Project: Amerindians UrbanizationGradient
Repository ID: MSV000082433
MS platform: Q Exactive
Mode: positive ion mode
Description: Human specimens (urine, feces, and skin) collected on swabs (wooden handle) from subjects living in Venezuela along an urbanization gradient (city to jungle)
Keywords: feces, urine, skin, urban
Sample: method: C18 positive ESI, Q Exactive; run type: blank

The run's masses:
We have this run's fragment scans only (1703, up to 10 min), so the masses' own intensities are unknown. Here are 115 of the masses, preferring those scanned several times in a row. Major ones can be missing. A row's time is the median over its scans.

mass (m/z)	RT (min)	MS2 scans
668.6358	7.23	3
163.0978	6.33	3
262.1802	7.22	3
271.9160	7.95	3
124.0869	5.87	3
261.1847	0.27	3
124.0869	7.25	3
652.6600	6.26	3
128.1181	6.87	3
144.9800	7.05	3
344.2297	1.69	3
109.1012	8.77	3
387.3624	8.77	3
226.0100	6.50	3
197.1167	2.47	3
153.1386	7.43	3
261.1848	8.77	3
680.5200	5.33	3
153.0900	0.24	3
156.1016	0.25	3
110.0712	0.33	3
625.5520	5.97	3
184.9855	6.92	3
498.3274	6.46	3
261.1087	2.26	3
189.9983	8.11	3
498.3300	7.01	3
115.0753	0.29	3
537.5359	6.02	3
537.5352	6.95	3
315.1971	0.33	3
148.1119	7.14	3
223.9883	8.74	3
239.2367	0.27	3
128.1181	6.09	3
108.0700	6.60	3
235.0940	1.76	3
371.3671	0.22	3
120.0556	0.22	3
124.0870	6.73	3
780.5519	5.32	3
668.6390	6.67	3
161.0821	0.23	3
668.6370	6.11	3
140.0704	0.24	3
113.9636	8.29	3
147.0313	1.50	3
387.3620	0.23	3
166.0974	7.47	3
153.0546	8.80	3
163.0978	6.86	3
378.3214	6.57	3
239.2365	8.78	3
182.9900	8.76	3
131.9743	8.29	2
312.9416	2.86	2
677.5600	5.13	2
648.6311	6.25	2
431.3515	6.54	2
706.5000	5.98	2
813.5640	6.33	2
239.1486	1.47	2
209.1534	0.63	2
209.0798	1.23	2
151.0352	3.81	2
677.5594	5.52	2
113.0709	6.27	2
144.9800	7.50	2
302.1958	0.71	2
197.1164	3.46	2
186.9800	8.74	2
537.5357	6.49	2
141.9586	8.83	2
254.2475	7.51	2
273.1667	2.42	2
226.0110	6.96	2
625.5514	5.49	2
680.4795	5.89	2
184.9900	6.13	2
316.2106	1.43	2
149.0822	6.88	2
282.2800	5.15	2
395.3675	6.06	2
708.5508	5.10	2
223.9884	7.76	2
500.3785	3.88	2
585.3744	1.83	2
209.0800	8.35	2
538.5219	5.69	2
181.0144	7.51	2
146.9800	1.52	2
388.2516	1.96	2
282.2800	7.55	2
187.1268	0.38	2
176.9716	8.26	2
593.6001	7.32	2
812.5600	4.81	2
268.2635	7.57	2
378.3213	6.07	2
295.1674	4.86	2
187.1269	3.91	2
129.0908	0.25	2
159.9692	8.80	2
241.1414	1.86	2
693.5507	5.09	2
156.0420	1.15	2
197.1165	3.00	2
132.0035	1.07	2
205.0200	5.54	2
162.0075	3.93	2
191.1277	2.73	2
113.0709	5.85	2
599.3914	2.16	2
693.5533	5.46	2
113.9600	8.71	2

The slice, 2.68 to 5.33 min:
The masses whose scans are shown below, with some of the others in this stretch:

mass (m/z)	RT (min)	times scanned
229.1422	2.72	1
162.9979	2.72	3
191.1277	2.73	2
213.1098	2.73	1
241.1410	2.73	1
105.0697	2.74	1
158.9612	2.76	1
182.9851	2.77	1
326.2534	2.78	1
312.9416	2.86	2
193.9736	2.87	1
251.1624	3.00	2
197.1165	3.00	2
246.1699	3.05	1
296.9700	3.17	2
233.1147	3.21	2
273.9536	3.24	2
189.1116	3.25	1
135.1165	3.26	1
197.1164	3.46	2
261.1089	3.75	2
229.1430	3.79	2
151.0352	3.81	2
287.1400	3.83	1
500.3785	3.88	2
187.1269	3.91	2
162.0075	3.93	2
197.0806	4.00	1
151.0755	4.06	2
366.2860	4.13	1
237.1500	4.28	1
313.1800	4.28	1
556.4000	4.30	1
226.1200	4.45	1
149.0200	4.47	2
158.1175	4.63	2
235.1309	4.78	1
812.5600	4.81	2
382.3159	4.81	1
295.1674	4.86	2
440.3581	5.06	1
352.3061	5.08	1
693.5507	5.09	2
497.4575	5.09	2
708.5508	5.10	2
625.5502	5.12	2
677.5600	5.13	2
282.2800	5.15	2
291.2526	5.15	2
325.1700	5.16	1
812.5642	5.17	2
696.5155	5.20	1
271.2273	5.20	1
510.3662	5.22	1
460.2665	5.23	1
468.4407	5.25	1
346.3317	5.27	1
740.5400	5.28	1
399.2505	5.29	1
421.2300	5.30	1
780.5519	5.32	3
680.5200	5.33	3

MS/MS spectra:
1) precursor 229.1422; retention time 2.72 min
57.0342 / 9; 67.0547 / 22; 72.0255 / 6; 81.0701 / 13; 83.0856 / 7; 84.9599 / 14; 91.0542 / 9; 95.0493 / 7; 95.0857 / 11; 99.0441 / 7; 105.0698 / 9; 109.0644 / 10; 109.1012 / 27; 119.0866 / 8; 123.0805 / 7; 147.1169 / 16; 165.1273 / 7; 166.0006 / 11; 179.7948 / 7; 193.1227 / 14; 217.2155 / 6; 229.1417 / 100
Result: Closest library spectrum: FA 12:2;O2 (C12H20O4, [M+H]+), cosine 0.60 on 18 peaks; too weak to name it. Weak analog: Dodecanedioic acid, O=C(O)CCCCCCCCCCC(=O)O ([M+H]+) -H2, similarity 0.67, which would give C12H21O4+. Candidate ion formulas, none certain: C12H21O4+ 0.24. Neutral losses: CH2O2 + H2O to 165.1273, C6H10O4 to 83.0856. Small ions: 109.1012 C8H13+, 95.0857 C7H11+, 83.0856 C6H11+, 81.0701 C6H9+, 67.0547 C5H7+, 57.0342 C3H5O+.

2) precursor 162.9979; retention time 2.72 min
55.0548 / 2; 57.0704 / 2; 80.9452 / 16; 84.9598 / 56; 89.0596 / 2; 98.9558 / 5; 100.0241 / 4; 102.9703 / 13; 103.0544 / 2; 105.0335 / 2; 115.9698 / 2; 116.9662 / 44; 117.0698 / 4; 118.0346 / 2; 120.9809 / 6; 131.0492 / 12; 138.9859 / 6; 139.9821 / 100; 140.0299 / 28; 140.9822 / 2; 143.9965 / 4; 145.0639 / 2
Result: Likely inorganic or metal-containing ion. (p = 0.80)

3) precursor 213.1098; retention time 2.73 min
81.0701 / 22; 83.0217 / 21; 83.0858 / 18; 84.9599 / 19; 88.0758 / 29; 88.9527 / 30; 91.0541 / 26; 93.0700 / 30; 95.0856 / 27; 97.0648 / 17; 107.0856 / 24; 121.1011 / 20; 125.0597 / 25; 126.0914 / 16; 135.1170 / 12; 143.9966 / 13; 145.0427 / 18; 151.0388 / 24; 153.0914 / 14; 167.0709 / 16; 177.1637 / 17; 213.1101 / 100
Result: Tentative composition C9H18NaO4+.

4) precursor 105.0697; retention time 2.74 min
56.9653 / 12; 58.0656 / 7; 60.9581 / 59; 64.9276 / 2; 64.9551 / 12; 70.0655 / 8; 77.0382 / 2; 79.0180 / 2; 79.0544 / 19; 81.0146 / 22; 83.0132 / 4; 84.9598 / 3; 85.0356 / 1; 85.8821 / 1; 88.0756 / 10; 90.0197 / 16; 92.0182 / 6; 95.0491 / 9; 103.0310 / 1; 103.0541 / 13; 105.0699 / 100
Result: Small ions: 103.0541 C8H7+, 79.0544 C6H7+.

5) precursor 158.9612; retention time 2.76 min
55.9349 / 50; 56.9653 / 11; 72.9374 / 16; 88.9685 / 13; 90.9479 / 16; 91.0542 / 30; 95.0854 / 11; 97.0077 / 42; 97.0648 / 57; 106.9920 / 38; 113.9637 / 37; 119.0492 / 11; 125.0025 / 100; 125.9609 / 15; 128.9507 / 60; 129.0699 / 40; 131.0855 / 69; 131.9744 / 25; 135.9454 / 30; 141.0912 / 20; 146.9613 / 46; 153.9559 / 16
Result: Probably not a sample metabolite as such: iron adduct ion, FeC3H5NO3+. (p = 0.97)

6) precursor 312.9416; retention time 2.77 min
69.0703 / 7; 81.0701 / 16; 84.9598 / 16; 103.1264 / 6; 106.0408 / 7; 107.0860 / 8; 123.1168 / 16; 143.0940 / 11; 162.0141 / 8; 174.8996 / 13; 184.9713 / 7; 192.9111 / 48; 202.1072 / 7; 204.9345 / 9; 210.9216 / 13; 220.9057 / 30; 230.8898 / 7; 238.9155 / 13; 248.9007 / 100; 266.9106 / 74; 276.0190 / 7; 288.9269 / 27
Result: Likely inorganic or metal-containing ion. (p = 0.80)

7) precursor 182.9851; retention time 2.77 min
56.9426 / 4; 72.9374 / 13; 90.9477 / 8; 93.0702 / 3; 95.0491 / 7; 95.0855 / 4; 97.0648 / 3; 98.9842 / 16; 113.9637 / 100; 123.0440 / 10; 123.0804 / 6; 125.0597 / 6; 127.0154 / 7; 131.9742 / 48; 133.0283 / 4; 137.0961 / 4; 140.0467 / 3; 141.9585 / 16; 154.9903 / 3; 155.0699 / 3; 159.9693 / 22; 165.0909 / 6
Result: Probably not a sample metabolite as such: iron adduct ion, FeC5H7N2O2+. A better scan would help confirm this. (p = 0.92)

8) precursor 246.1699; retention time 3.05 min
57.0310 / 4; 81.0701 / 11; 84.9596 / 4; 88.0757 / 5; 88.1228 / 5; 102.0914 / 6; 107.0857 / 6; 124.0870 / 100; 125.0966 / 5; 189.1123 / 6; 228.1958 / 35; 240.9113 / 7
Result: Tentative composition C12H24NO4+.

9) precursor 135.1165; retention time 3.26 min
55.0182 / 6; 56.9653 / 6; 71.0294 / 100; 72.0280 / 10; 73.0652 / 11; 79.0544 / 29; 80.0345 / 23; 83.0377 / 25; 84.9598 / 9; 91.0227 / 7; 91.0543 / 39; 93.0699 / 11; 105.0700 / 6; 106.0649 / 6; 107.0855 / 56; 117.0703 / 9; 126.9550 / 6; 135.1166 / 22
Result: The ion is C10H15+.

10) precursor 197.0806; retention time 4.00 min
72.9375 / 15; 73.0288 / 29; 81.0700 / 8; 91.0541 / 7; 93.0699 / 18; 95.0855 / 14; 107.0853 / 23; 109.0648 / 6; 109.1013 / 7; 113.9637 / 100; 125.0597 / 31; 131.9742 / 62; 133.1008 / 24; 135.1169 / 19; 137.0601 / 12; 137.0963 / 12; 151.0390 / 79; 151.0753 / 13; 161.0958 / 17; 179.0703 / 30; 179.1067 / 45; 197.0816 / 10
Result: Tentative composition C10H13O4+.

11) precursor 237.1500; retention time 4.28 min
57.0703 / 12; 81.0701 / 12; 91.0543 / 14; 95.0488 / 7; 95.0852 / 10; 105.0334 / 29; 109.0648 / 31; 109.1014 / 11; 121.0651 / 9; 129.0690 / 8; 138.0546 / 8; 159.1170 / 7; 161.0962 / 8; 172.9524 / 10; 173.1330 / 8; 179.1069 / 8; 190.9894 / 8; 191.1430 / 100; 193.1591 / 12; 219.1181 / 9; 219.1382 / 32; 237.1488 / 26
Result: C14H21O3+; most likely C14H20O3 as [M+H]+. No structure assigned. (p = 0.72).
Assigned peaks:
  57.0703: C4H9+ (C10H12O3 lost)
  81.0701: C6H9+ (C8H12O3 lost)
  91.0543: C7H7+ (C7H14O3 lost)
  95.0488: C6H7O+ (C8H14O2 lost)
  95.0852: C7H11+ (C7H10O3 lost)
  105.0334: C7H5O+ (C7H16O2 lost)
  109.0648: C7H9O+ (C7H12O2 lost)
  109.1014: C8H13+ (C6H8O3 lost)
  121.0651: C8H9O+ (C6H12O2 lost)
  129.0690: C10H9+
  159.1170: C12H15+ (C2H6O3 lost)
  161.0962: C11H13O+ (C3H8O2 lost)
  173.1330: C13H17+ (CH2O2 + H2O lost)
  179.1069: C11H15O2+ (C3H6O lost)
  191.1430: C13H19O+ (CH2O2 lost)
  193.1591: C13H21O+ (CO2 lost)
  219.1382: C14H19O2+ (H2O lost)
  237.1488: precursor

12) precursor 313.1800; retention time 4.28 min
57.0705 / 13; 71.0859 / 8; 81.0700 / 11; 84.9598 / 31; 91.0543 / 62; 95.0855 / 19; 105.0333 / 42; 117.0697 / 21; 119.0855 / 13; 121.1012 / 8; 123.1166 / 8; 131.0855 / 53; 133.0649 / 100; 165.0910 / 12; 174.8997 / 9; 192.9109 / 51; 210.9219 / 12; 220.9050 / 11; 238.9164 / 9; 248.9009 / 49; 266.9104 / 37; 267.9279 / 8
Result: C20H25O3+; most likely C20H24O3 as [M+H]+. No structure assigned. (p = 0.78).
Assigned peaks:
  57.0705: C4H9+
  71.0859: C5H11+
  81.0700: C6H9+
  91.0543: C7H7+
  95.0855: C7H11+
  105.0333: C7H5O+
  117.0697: C9H9+ (C11H16O3 lost)
  119.0855: C9H11+ (C11H14O3 lost)
  121.1012: C9H13+ (C11H12O3 lost)
  123.1166: C9H15+ (C11H10O3 lost)
  131.0855: C10H11+ (C10H14O3 lost)
  133.0649: C9H9O+ (C11H16O2 lost)
  165.0910: C10H13O2+ (C10H12O lost)

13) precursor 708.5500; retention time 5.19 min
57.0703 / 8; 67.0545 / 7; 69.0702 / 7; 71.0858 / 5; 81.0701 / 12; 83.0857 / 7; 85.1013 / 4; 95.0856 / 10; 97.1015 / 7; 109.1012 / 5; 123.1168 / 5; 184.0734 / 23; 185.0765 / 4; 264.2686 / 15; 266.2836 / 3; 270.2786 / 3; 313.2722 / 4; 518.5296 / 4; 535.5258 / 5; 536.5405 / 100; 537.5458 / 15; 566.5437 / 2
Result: Small ions: 109.1012 C8H13+, 97.1015 C7H13+, 95.0856 C7H11+, 83.0857 C6H11+, 81.0701 C6H9+, 69.0702 C5H9+, 67.0545 C5H7+, 57.0703 C4H9+.

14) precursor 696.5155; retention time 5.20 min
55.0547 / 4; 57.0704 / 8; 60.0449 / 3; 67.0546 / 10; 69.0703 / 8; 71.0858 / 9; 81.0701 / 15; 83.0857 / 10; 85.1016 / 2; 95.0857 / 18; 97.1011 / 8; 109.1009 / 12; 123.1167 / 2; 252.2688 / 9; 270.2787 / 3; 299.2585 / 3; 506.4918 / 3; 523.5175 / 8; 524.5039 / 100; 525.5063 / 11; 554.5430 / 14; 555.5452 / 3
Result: Candidate ion formulas, none certain: C38H70N3O8+ 0.12. Small ions: 109.1009 C8H13+, 97.1011 C7H13+, 95.0857 C7H11+, 83.0857 C6H11+, 81.0701 C6H9+, 71.0858 C5H11+, 69.0703 C5H9+, 67.0546 C5H7+, 57.0704 C4H9+.

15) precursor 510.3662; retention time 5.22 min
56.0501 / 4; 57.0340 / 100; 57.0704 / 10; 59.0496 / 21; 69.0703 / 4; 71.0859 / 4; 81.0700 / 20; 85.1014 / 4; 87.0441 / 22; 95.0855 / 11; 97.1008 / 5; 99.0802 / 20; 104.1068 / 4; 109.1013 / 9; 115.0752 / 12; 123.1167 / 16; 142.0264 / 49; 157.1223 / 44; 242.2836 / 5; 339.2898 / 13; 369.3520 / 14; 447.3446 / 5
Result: Small ions: 123.1167 C9H15+, 109.1013 C8H13+, 95.0855 C7H11+, 87.0441 C4H7O2+, 81.0700 C6H9+, 59.0496 C3H7O+, 57.0704 C4H9+, 57.0340 C3H5O+.

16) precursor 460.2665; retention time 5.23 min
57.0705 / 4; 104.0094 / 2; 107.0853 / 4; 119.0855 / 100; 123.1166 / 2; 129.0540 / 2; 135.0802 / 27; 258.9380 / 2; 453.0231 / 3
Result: Candidate ion formulas, none certain: C26H38NO6+ 0.09. Small ions: 119.0855 C9H11+.

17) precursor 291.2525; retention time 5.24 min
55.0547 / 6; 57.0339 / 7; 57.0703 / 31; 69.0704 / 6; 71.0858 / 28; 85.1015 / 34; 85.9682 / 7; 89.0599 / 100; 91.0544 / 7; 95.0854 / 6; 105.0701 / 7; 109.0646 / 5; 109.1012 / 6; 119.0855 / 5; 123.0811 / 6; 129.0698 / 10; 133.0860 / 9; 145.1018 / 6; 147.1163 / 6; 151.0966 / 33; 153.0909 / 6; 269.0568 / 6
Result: [M+H]+ of C16H34O4; a weak lead is 2-[2-(2-decoxyethoxy)ethoxy]ethanol, CCCCCCCCCCOCCOCCOCCO or something close to it. (p = 0.51).
Ranked candidates for C16H34O4 [M+H]+:
  2-[2-(2-decoxyethoxy)ethoxy]ethanol, CCCCCCCCCCOCCOCCOCCO (43%)
  none of these (57%)
Assigned peaks:
  55.0547: C4H7+
  57.0339: C3H5O+
  57.0703: C4H9+
  69.0704: C5H9+
  71.0858: C5H11+
  85.1015: C6H13+
  91.0544: C7H7+
  95.0854: C7H11+
  105.0701: C8H9+
  109.0646: C7H9O+
  109.1012: C8H13+
  119.0855: C9H11+
  123.0811: C8H11O+
  147.1163: C11H15+
  151.0966: C6H15O4+ (C10H20 lost)

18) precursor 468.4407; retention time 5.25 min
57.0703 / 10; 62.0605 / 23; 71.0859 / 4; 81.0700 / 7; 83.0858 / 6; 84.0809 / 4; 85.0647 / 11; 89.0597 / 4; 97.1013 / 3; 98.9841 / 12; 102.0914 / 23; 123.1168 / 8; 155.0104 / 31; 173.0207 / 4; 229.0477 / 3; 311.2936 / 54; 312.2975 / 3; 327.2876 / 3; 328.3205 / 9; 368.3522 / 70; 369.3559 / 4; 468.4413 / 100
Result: [M+H]+ of C29H57NO3; a weak lead is CCCCCCCCCCCCCCCCCC(=O)OCCN1C(C)(C)CC(O)CC1(C)C or something close to it. (p = 0.52).
Ranked candidates for C29H57NO3 [M+H]+:
  CCCCCCCCCCCCCCCCCC(=O)OCCN1C(C)(C)CC(O)CC1(C)C (40%)
  none of these (60%)
Assigned peaks:
  57.0703: C4H9+
  62.0605: C2H8NO+
  71.0859: C5H11+
  81.0700: C6H9+
  83.0858: C6H11+
  84.0809: C5H10N+
  85.0647: C5H9O+
  102.0914: C5H12NO+
  123.1168: C9H15+
  311.2936: C20H39O2+ (C9H19NO lost)
  327.2876: C20H39O3+ (C9H19N lost)
  328.3205: C20H42NO2+ (C9H16O lost)
  368.3522: C23H46NO2+ (C6H12O lost)
  468.4413: precursor

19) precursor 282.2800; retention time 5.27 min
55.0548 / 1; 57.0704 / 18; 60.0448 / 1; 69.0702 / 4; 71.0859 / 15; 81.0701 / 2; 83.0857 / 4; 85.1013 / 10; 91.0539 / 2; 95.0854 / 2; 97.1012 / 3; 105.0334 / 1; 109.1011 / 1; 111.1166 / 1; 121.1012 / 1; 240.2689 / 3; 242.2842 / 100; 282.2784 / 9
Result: Tentative composition C18H36NO+. (p = 0.61).
Ranked candidates for C18H37NO2 [M+H-H2O]+:
  N-[(2S,3R)-3-hydroxyhexadecan-2-yl]acetamide, CCCCCCCCCCCCCC(O)C(C)NC(C)=O (8%)
  N-(16-hydroxyhexadecyl)acetamide, CC(=O)NCCCCCCCCCCCCCCCCO (5%)
  N-(1-hydroxyhexadecan-2-yl)acetamide, CCCCCCCCCCCCCCC(CO)NC(C)=O (3%)
  none of these (84%)
Assigned peaks:
  57.0704: C4H9+
  71.0859: C5H11+
  85.1013: C6H13+ (C12H23NO lost)
  282.2784: precursor

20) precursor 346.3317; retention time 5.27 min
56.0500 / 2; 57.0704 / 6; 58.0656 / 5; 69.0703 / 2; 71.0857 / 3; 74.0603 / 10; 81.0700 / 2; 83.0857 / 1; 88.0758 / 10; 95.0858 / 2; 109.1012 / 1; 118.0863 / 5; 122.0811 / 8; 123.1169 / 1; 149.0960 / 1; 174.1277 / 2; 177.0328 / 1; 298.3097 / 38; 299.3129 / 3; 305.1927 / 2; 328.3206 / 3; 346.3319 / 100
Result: [M+H]+ of C20H43NO3; a weak lead is N,N-bis(2-hydroxyethyl)hexadecan-1-amine oxide, CCCCCCCCCCCCCCCC[N+]([O-])(CCO)CCO or something close to it. (p = 0.60). Likely class: Organonitrogen compounds.
Assigned peaks:
  56.0500: C3H6N+
  57.0704: C4H9+
  58.0656: C3H8N+
  69.0703: C5H9+
  71.0857: C5H11+
  74.0603: C3H8NO+
  81.0700: C6H9+
  88.0758: C4H10NO+
  95.0858: C7H11+
  118.0863: C5H12NO2+
  122.0811: C4H12NO3+
  298.3097: C19H40NO+ (CH4O2 lost)
  328.3206: C20H42NO2+ (H2O lost)
  346.3319: precursor

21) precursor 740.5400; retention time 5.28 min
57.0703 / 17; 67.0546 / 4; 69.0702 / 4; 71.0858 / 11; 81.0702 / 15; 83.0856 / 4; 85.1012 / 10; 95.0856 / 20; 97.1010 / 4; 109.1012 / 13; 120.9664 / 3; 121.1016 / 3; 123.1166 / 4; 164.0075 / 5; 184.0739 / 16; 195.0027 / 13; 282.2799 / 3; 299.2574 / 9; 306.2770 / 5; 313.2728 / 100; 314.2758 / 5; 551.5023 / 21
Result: Tentative composition C38H79NO10P+.
Assigned peaks:
  57.0703: C4H9+
  67.0546: C5H7+
  71.0858: C5H11+
  81.0702: C6H9+
  83.0856: C6H11+
  85.1012: C6H13+
  95.0856: C7H11+
  97.1010: C7H13+
  109.1012: C8H13+
  123.1166: C9H15+
  184.0739: C5H15NO4P+
  299.2574: C18H35O3+
  313.2728: C19H37O3+
  551.5023: C35H67O4+

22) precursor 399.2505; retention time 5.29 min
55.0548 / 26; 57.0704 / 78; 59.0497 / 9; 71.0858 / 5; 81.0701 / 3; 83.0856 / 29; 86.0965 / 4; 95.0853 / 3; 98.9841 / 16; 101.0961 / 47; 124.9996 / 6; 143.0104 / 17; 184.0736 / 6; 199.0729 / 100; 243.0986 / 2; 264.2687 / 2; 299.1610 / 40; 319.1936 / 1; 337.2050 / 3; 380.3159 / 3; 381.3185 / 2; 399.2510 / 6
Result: [M+H]+ of C18H39O7P: Tri(butoxyethyl)phosphate, CCCCOCCOP(=O)(OCCOCCCC)OCCOCCCC. (p = 0.97).
Ranked candidates for C18H39O7P [M+H]+:
  Tri(butoxyethyl)phosphate, CCCCOCCOP(=O)(OCCOCCCC)OCCOCCCC (97%)
  none of these (3%)
Assigned peaks:
  55.0548: C4H7+
  57.0704: C4H9+ (*CCCC)
  59.0497: C3H7O+
  71.0858: C5H11+
  83.0856: C6H11+
  98.9841: H4O4P+
  101.0961: C6H13O+ (*CCOCCCC)
  124.9996: C2H6O4P+
  143.0104: C2H8O5P+
  199.0729: C6H16O5P+
  299.1610: C12H28O6P+ (*OP(=O)(OCCOCCCC)OCCOCCCC)
  399.2510: precursor

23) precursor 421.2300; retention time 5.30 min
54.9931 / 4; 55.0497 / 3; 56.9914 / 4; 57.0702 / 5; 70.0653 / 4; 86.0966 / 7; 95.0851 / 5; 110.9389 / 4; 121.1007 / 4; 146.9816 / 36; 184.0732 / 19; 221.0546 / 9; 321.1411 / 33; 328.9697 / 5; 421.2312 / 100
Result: Appears at about the same time as scan 22, and together they fit one molecule, C18H39O7P, as [M+H]+ there and [M+Na]+ here. From this scan alone: Small ions: 121.1007 C9H13+, 95.0851 C7H11+, 86.0966 C5H12N+, 70.0653 C4H8N+, 57.0702 C4H9+.

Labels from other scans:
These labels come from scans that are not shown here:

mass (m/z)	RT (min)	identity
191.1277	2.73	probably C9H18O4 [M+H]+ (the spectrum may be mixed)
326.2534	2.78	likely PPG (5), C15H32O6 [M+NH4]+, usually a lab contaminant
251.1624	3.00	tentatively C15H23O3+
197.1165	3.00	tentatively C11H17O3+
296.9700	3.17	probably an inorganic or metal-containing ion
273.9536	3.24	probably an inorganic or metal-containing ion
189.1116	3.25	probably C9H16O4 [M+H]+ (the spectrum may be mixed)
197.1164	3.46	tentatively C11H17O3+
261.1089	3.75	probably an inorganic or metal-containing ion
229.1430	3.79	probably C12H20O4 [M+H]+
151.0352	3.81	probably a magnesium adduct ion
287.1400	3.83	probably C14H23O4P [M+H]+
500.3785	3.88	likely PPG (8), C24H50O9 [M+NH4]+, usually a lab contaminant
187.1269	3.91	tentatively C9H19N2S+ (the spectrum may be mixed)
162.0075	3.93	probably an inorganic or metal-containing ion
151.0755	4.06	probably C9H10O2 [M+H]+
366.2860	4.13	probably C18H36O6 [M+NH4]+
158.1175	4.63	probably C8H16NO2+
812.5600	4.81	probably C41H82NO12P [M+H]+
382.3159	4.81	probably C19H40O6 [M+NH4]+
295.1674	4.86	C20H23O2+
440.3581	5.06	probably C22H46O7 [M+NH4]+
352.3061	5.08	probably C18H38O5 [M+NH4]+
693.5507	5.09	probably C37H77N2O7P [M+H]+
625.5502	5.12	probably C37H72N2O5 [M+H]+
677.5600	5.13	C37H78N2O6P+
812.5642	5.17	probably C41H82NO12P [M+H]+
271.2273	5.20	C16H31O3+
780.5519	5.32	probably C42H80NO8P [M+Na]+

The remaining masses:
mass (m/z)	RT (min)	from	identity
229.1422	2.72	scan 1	not assigned
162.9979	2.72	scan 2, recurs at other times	probably an inorganic or metal-containing ion (perhaps background, or a peak's tail)
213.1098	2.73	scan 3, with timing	probably [M+Na]+ of the molecule that gives 191.1277 (C9H18O4)
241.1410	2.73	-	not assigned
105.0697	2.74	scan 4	not assigned
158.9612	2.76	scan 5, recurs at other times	probably an iron adduct ion (perhaps background, or a peak's tail)
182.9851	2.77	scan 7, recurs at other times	probably an iron adduct ion (perhaps background, or a peak's tail)
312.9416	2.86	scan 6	probably an inorganic or metal-containing ion
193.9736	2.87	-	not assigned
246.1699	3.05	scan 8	tentatively C12H24NO4+
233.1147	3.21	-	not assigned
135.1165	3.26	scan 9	probably C10H15+
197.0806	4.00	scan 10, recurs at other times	tentatively C10H13O4+ (perhaps background, or a peak's tail)
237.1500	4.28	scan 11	probably C14H20O3 [M+H]+
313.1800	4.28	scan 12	probably C20H24O3 [M+H]+
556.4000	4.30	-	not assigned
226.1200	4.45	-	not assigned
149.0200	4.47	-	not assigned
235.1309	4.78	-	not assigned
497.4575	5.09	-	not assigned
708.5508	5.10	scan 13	not assigned
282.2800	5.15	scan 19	tentatively C18H36NO+
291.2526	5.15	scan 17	tentatively 2-[2-(2-decoxyethoxy)ethoxy]ethanol or an isomer, C16H34O4 [M+H]+, usually a lab contaminant
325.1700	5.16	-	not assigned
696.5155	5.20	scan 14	not assigned
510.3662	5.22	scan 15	not assigned
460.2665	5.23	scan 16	not assigned
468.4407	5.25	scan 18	tentatively CCCCCCCCCCCCCCCCCC(=O)OCCN1C(C)(C)CC(O)CC1(C)C or an isomer, C29H57NO3 [M+H]+, usually a lab contaminant
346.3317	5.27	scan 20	tentatively N,N-bis(2-hydroxyethyl)hexadecan-1-amine oxide or an isomer, C20H43NO3 [M+H]+, usually a lab contaminant
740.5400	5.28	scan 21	tentatively C38H79NO10P+
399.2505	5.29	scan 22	Tri(butoxyethyl)phosphate, C18H39O7P [M+H]+, usually a lab contaminant
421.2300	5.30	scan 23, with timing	probably [M+Na]+ of the molecule that gives 399.2505 (Tri(butoxyethyl)phosphate), usually a lab contaminant
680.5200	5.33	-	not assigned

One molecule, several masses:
- At 2.73 min, 2 masses probably come from one molecule, C9H18O4: 191.1277 [M+H]+ and 213.1098 [M+Na]+.
- At 5.29 min, 2 masses probably come from one molecule, Tri(butoxyethyl)phosphate (C18H39O7P), usually a lab contaminant: 399.2505 [M+H]+ and 421.2300 [M+Na]+.